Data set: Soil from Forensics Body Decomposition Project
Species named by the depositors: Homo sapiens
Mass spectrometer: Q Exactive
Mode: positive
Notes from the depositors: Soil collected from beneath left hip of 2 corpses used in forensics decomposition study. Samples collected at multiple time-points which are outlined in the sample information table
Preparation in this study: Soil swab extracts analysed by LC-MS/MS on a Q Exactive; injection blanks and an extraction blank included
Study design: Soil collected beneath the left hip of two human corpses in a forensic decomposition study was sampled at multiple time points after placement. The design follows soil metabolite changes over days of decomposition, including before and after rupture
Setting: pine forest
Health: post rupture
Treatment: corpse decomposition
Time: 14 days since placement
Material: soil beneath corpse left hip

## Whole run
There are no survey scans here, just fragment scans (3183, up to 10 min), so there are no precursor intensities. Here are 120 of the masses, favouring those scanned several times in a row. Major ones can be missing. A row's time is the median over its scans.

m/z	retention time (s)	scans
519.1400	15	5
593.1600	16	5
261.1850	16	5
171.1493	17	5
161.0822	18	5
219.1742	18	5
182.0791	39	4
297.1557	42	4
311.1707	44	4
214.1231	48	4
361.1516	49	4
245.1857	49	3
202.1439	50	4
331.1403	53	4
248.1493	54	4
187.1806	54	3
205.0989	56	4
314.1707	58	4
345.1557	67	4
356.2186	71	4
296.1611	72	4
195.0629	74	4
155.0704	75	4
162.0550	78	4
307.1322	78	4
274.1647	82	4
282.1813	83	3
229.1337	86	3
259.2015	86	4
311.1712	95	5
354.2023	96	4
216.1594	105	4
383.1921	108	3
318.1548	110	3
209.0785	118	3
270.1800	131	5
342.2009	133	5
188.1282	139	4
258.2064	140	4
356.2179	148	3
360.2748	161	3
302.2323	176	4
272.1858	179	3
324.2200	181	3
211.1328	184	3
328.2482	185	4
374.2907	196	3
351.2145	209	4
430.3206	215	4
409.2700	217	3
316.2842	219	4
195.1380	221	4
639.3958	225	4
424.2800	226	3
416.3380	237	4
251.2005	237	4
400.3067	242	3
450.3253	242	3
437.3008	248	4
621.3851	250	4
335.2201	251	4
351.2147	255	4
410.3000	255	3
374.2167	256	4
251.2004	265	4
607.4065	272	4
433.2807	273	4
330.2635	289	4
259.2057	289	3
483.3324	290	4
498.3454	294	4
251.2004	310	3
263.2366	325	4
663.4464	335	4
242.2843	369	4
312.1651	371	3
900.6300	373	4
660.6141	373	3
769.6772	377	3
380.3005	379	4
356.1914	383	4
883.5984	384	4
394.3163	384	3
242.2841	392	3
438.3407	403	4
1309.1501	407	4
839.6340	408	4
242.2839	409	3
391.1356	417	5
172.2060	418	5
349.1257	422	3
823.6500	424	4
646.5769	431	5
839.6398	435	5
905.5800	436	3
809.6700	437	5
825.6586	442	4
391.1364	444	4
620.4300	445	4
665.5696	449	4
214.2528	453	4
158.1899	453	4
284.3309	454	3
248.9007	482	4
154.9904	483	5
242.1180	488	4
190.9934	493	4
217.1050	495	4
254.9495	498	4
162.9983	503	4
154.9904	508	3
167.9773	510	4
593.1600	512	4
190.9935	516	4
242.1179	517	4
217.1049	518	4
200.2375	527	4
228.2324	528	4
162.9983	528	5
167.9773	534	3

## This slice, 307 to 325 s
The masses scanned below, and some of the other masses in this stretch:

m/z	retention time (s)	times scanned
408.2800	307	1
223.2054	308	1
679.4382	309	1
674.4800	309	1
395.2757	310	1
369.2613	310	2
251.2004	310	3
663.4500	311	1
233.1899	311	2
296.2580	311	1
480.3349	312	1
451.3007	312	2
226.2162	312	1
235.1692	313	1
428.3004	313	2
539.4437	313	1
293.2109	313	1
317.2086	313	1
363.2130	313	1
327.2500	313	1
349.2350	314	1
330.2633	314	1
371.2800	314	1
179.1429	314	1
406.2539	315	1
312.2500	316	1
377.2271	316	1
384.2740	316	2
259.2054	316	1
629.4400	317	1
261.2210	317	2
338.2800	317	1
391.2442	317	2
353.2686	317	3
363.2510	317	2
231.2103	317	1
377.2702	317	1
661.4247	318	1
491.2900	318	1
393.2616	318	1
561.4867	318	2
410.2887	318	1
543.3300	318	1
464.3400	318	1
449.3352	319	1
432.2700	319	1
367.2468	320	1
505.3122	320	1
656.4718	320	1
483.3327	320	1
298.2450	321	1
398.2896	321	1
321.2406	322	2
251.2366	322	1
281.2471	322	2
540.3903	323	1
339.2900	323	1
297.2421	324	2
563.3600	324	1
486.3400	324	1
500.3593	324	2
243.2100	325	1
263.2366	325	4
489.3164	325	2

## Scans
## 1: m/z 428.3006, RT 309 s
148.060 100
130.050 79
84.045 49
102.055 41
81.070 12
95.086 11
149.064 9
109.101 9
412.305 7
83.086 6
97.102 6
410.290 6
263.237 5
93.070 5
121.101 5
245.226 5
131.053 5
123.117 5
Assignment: Ion C23H42NO6+, likely [M+H]+ of C23H41NO6; structure open.
Fragment ions:
410.290 C23H40NO5+
263.237 C18H31O+
245.226 C18H29+
148.060 C5H10NO4+
130.050 C5H8NO3+
123.117 C9H15+
109.101 C8H13+
102.055 C4H8NO2+
97.102 C7H13+
95.086 C7H11+
93.070 C7H9+
84.045 C4H6NO+
83.086 C6H11+
81.070 C6H9+

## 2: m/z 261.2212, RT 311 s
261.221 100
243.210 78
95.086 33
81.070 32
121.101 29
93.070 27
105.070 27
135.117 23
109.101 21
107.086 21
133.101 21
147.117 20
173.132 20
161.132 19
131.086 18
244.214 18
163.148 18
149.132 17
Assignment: Composition C18H29O+; not identified further. Class: Fatty Acyls.
Fragment ions:
261.221 precursor
243.210 C18H27+
173.132 C13H17+
163.148 C12H19+
161.132 C12H17+
149.132 C11H17+
147.117 C11H15+
135.117 C10H15+
131.086 C10H11+
109.101 C8H13+
107.086 C8H11+
105.070 C8H9+
95.086 C7H11+
93.070 C7H9+
81.070 C6H9+

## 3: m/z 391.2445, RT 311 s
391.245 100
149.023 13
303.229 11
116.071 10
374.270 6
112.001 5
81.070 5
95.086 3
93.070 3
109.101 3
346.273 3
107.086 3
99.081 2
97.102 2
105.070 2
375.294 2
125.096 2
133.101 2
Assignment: Low-mass fragments fit 116.071 C5H10NO2+, 109.101 C8H13+, 107.086 C8H11+, 105.070 C8H9+, 99.081 C6H11O+, 97.102 C7H13+, 95.086 C7H11+, 93.070 C7H9+, 81.070 C6H9+.

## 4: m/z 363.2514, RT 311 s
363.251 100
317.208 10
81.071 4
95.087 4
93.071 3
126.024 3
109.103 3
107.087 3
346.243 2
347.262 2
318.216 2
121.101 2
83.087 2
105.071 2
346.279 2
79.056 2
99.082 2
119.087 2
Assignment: Not annotated.

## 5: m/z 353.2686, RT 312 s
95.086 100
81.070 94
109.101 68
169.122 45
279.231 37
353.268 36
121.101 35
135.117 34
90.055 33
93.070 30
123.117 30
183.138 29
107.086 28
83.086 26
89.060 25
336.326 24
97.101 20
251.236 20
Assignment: Composition C21H37O4+; not identified further.
Fragment ions:
353.268 precursor
279.231 C18H31O2+
251.236 C17H31O+
183.138 C11H19O2+
169.122 C10H17O2+
135.117 C10H15+
123.117 C9H15+
109.101 C8H13+
107.086 C8H11+
97.101 C7H13+
95.086 C7H11+
93.070 C7H9+
83.086 C6H11+
81.070 C6H9+

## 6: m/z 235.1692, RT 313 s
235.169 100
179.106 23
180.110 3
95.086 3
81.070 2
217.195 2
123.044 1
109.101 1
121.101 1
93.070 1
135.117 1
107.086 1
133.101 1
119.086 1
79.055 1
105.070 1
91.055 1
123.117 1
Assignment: Likely 3,5-Ditert-butyl-4-hydroxybenzaldehyde, CC(C)(C)c1cc(C=O)cc(C(C)(C)C)c1O (C15H22O2, [M+H]+).
Fragment ions:
235.169 precursor
179.106 C11H15O2+ from *c1cc(C=O)cc(C(C)(C)C)c1O
135.117 C10H15+
123.044 C7H7O2+
109.101 C8H13+
107.086 C8H11+
95.086 C7H11+
93.070 C7H9+
81.070 C6H9+
Candidates for C15H22O2 [M+H]+, with the chance of each:
87% 3,5-Ditert-butyl-4-hydroxybenzaldehyde, CC(C)(C)c1cc(C=O)cc(C(C)(C)C)c1O
5% 3,5-Di-tert-butylsalicylaldehyde, CC(C)(C)c1cc(C=O)c(O)c(C(C)(C)C)c1
8% not listed

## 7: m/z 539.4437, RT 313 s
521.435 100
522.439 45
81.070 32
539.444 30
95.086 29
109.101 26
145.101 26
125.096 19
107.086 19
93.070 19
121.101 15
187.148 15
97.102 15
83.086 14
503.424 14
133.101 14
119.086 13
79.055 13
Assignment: Ion formula probably C36H59O3+.
Fragment ions:
539.444 precursor
521.435 C36H57O2+
503.424 C36H55O+
187.148 C14H19+
145.101 C11H13+
119.086 C9H11+
109.101 C8H13+
107.086 C8H11+
97.102 C7H13+
95.086 C7H11+
93.070 C7H9+
83.086 C6H11+
81.070 C6H9+
79.055 C6H7+

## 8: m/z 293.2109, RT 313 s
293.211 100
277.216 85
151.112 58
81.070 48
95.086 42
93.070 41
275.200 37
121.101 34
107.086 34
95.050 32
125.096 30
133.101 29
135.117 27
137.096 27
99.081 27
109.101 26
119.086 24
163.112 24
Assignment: Composition C18H29O3+; not identified further. Class: Fatty Acyls.
Fragment ions:
293.211 precursor
275.200 C18H27O2+
163.112 C11H15O+
151.112 C10H15O+
137.096 C9H13O+
135.117 C10H15+
119.086 C9H11+
109.101 C8H13+
107.086 C8H11+
99.081 C6H11O+
95.086 C7H11+
95.050 C6H7O+
93.070 C7H9+
81.070 C6H9+

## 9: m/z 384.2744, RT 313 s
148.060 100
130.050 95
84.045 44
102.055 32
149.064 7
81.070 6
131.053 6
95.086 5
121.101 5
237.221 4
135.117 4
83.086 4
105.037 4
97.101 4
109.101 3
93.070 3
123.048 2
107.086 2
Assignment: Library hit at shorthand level: FA 16:1 amide of glutamic acid | C21H37NO5 | [M+H]+.
Fragment ions:
237.221 C16H29O+
148.060 C5H10NO4+
135.117 C10H15+
130.050 C5H8NO3+
109.101 C8H13+
107.086 C8H11+
102.055 C4H8NO2+
97.101 C7H13+
95.086 C7H11+
93.070 C7H9+
84.045 C4H6NO+
83.086 C6H11+
81.070 C6H9+

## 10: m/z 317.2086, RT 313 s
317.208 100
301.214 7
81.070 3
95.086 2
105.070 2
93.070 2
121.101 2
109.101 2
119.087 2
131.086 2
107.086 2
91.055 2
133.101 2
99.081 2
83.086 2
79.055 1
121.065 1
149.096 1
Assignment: Ion formula probably C18H30NaO3+.
Fragment ions:
317.208 precursor
149.096 C10H13O+
131.086 C10H11+
121.065 C8H9O+
109.101 C8H13+
107.086 C8H11+
105.070 C8H9+
99.081 C6H11O+
95.086 C7H11+
93.070 C7H9+
91.055 C7H7+
83.086 C6H11+
81.070 C6H9+
79.055 C6H7+

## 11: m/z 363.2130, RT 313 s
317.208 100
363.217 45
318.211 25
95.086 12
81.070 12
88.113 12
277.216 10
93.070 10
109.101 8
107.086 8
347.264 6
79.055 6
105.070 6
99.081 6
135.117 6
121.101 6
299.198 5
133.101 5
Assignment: Ion formula probably C19H32NaO5+. This ion alone may not settle the call.
Fragment ions:
363.217 precursor
317.208 C18H30NaO3+
299.198 C18H28NaO2+
277.216 C18H29O2+
135.117 C10H15+
109.101 C8H13+
107.086 C8H11+
105.070 C8H9+
99.081 C6H11O+
95.086 C7H11+
93.070 C7H9+
81.070 C6H9+
79.055 C6H7+

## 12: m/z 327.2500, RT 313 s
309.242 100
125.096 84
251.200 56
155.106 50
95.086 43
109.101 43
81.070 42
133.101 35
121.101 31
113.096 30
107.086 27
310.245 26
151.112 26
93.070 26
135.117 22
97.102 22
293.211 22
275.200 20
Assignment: Low-mass fragments fit 113.096 C7H13O+, 109.101 C8H13+, 107.086 C8H11+, 97.102 C7H13+, 95.086 C7H11+, 93.070 C7H9+, 81.070 C6H9+.

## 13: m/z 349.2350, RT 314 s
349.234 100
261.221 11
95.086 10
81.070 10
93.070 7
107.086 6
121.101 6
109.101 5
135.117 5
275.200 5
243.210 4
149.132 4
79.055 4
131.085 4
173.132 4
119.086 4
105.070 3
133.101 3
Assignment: Ion formula probably C19H34NaO4+. This ion alone may not settle the call.
Fragment ions:
349.234 precursor
275.200 C18H27O2+
261.221 C18H29O+
243.210 C18H27+
173.132 C13H17+
149.132 C11H17+
135.117 C10H15+
131.085 C10H11+
119.086 C9H11+
109.101 C8H13+
107.086 C8H11+
105.070 C8H9+
95.086 C7H11+
93.070 C7H9+
81.070 C6H9+
79.055 C6H7+

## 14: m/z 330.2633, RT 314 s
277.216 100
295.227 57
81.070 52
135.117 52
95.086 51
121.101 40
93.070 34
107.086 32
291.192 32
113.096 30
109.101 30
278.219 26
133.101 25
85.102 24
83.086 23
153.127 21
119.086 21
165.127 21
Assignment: Tentatively CCCCCC1OC1CC1OC1CCCCCCCC(=O)O or a related isomer (C18H32O4, [M+NH4]+).
Fragment ions:
295.227 C18H31O3+
277.216 C18H29O2+
165.127 C11H17O+
153.127 C10H17O+
135.117 C10H15+
119.086 C9H11+
113.096 C7H13O+
109.101 C8H13+
107.086 C8H11+
95.086 C7H11+
93.070 C7H9+
85.102 C6H13+
83.086 C6H11+
81.070 C6H9+
Candidates for C18H32O4 [M+NH4]+, with the chance of each:
41% CCCCCC1OC1CC1OC1CCCCCCCC(=O)O
59% not listed

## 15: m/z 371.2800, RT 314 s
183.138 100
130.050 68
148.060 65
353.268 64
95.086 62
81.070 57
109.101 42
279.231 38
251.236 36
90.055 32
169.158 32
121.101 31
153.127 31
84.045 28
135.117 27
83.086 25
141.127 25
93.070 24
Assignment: Ion C21H39O5+, likely [M+H]+ of C21H38O5; structure open.
Fragment ions:
353.268 C21H37O4+
279.231 C18H31O2+
251.236 C17H31O+
183.138 C11H19O2+
169.158 C11H21O+
153.127 C10H17O+
141.127 C9H17O+
135.117 C10H15+
109.101 C8H13+
95.086 C7H11+
93.070 C7H9+
83.086 C6H11+
81.070 C6H9+

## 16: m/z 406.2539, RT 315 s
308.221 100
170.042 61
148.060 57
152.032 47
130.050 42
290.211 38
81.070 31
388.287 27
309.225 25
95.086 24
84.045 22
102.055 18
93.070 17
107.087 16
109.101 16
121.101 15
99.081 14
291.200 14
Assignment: Low-mass fragments fit 130.050 C5H8NO3+, 109.101 C8H13+, 102.055 C4H8NO2+, 99.081 C6H11O+, 95.086 C7H11+, 93.070 C7H9+, 84.045 C4H6NO+, 81.070 C6H9+.

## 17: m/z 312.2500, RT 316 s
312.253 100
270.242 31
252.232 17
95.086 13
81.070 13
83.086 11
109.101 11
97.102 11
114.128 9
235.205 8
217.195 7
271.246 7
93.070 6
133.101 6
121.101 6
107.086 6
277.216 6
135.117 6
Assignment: Low-mass fragments fit 114.128 C7H16N+, 109.101 C8H13+, 107.086 C8H11+, 97.102 C7H13+, 95.086 C7H11+, 93.070 C7H9+, 83.086 C6H11+, 81.070 C6H9+.

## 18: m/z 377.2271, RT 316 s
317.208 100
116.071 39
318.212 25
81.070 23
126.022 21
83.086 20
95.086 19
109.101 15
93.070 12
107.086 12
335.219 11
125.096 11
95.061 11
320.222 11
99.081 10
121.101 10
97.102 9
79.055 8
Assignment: Low-mass fragments fit 116.071 C5H10NO2+, 109.101 C8H13+, 107.086 C8H11+, 99.081 C6H11O+, 97.102 C7H13+, 95.086 C7H11+, 95.061 C5H7N2+, 93.070 C7H9+, 83.086 C6H11+, 81.070 C6H9+, 79.055 C6H7+. Formula candidates: C17H33N2O7+ 0.16.

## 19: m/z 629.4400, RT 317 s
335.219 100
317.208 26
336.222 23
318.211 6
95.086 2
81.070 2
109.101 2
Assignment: Ion C36H62NaO7+, likely [M+Na]+ of C36H62O7; structure open.
Fragment ions:
335.219 C18H32NaO4+
317.208 C18H30NaO3+

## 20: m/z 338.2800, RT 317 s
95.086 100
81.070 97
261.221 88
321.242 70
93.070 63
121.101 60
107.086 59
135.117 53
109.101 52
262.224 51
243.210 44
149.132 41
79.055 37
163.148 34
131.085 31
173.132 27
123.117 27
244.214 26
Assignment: Low-mass fragments fit 173.132 C13H17+, 163.148 C12H19+, 149.132 C11H17+, 135.117 C10H15+, 131.085 C10H11+, 123.117 C9H15+, 109.101 C8H13+, 107.086 C8H11+, 95.086 C7H11+, 93.070 C7H9+, 81.070 C6H9+, 79.055 C6H7+. Formula candidates: C19H36N3O2+ 0.45.

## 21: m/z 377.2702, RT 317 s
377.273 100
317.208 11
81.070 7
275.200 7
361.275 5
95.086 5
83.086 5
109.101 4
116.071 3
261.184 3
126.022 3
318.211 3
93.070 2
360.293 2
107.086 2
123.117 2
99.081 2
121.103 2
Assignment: Low-mass fragments fit 123.117 C9H15+, 116.071 C5H10NO2+, 109.101 C8H13+, 107.086 C8H11+, 99.081 C6H11O+, 95.086 C7H11+, 93.070 C7H9+, 83.086 C6H11+, 81.070 C6H9+.

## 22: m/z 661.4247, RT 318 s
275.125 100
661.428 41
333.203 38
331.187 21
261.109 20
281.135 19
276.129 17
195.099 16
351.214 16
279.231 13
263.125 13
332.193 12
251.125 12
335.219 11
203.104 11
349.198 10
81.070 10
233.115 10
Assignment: Low-mass fragments fit 81.070 C6H9+.

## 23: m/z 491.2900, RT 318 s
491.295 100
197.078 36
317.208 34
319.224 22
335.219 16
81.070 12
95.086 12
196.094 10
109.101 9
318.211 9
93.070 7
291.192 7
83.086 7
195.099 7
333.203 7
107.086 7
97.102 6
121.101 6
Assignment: Low-mass fragments fit 109.101 C8H13+, 107.086 C8H11+, 97.102 C7H13+, 95.086 C7H11+, 93.070 C7H9+, 83.086 C6H11+, 81.070 C6H9+.

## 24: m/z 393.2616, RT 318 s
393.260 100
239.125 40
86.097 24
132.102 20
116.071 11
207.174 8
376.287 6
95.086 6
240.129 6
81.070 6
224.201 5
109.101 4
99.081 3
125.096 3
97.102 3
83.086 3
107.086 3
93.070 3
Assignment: Comes out with scan 15, and the two masses fit one molecule, C21H38O5, as [M+H]+ there and [M+Na]+ here. From this scan alone: Low-mass fragments fit 132.102 C6H14NO2+, 116.071 C5H10NO2+, 109.101 C8H13+, 107.086 C8H11+, 99.081 C6H11O+, 97.102 C7H13+, 95.086 C7H11+, 93.070 C7H9+, 86.097 C5H12N+, 83.086 C6H11+, 81.070 C6H9+.

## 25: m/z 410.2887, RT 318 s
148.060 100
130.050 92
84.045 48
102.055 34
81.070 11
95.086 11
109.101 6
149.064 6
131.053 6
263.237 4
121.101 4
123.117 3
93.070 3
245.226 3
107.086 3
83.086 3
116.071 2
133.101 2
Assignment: Ion C23H40NO5+, likely [M+H]+ of C23H39NO5; structure open. Class: Carboxylic acids and derivatives.
Fragment ions:
263.237 C18H31O+
148.060 C5H10NO4+
130.050 C5H8NO3+
109.101 C8H13+
102.055 C4H8NO2+
95.086 C7H11+
84.045 C4H6NO+
81.070 C6H9+

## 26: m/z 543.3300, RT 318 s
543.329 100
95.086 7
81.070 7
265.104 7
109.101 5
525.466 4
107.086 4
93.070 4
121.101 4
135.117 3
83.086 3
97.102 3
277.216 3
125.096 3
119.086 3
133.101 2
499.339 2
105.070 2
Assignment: Low-mass fragments fit 135.117 C10H15+, 119.086 C9H11+, 109.101 C8H13+, 107.086 C8H11+, 105.070 C8H9+, 97.102 C7H13+, 95.086 C7H11+, 93.070 C7H9+, 83.086 C6H11+, 81.070 C6H9+. Formula candidates: C30H48NaO7+ 0.11.

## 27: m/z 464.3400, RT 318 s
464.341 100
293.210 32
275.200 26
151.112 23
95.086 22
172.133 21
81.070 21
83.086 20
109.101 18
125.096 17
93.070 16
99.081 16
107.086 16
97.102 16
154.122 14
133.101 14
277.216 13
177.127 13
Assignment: Low-mass fragments fit 109.101 C8H13+, 107.086 C8H11+, 99.081 C6H11O+, 97.102 C7H13+, 95.086 C7H11+, 93.070 C7H9+, 83.086 C6H11+, 81.070 C6H9+.

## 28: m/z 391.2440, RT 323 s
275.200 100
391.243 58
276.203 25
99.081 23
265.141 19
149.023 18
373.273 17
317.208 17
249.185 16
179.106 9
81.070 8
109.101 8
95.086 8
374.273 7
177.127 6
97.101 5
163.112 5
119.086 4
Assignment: Low-mass fragments fit 109.101 C8H13+, 99.081 C6H11O+, 95.086 C7H11+, 81.070 C6H9+.

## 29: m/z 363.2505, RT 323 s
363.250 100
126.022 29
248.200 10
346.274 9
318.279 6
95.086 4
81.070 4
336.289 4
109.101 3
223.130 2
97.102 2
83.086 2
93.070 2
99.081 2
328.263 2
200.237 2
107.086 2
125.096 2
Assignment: Composition C20H36NaO4+; not identified further. This scan alone may not settle the call.

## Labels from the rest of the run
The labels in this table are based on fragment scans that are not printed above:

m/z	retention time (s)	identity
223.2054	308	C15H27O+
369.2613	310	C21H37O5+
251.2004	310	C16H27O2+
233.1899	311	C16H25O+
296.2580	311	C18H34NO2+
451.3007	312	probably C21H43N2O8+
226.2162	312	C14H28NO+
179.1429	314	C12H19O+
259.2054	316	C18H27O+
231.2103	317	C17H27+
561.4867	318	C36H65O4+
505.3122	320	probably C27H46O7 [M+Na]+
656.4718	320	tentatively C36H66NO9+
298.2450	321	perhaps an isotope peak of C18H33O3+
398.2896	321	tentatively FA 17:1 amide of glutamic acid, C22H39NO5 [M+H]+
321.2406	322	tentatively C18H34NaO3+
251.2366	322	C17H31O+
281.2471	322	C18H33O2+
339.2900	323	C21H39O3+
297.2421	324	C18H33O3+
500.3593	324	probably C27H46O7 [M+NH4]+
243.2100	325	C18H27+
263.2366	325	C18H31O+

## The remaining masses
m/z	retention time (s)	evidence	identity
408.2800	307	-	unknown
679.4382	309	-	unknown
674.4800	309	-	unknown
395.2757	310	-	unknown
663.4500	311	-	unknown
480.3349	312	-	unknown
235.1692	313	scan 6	likely 3,5-Ditert-butyl-4-hydroxybenzaldehyde, C15H22O2 [M+H]+, usually a lab contaminant
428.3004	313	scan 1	probably C23H41NO6 [M+H]+
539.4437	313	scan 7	tentatively C36H59O3+
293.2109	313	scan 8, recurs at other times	C18H29O3+ (perhaps background, or a peak's tail)
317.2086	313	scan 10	tentatively C18H30NaO3+
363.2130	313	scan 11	tentatively C19H32NaO5+
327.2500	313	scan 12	unknown
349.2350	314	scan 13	tentatively C19H34NaO4+
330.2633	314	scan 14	tentatively CCCCCC1OC1CC1OC1CCCCCCCC(=O)O or an isomer, C18H32O4 [M+NH4]+
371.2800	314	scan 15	probably C21H38O5 [M+H]+
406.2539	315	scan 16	unknown
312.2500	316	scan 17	unknown
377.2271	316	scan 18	unknown
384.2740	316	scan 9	putatively FA 16:1 amide of glutamic acid, C21H37NO5 [M+H]+
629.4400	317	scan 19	probably C36H62O7 [M+Na]+
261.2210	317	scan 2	C18H29O+
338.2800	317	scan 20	unknown
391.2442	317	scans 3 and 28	unknown
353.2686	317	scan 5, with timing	probably [M+H-H2O]+ of the molecule that gives 371.2800 (C21H38O5)
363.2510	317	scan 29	probably C20H36NaO4+
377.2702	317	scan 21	unknown
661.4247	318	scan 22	unknown
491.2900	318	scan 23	unknown
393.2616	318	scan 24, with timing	probably [M+Na]+ of the molecule that gives 371.2800 (C21H38O5)
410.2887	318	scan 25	probably C23H39NO5 [M+H]+
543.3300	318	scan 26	unknown
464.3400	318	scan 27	unknown
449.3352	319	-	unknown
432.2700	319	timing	probably [M+Na]+ of the molecule that gives 410.2887 (C23H39NO5)
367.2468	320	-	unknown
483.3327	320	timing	probably [M+H]+ of the molecule that gives 500.3593 (C27H46O7)
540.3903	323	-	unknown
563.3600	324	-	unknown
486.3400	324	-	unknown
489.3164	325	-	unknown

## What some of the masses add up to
- At 314 s, 3 masses probably come from one molecule, C21H38O5: 371.2800 [M+H]+, 393.2616 [M+Na]+ and 353.2686 [M+H-H2O]+.
- At 318 s, 2 masses probably come from one molecule, C23H39NO5: 410.2887 [M+H]+ and 432.2700 [M+Na]+.
- At 324 s, 2 masses probably come from one molecule, C27H46O7: 500.3593 [M+NH4]+ and 483.3327 [M+H]+.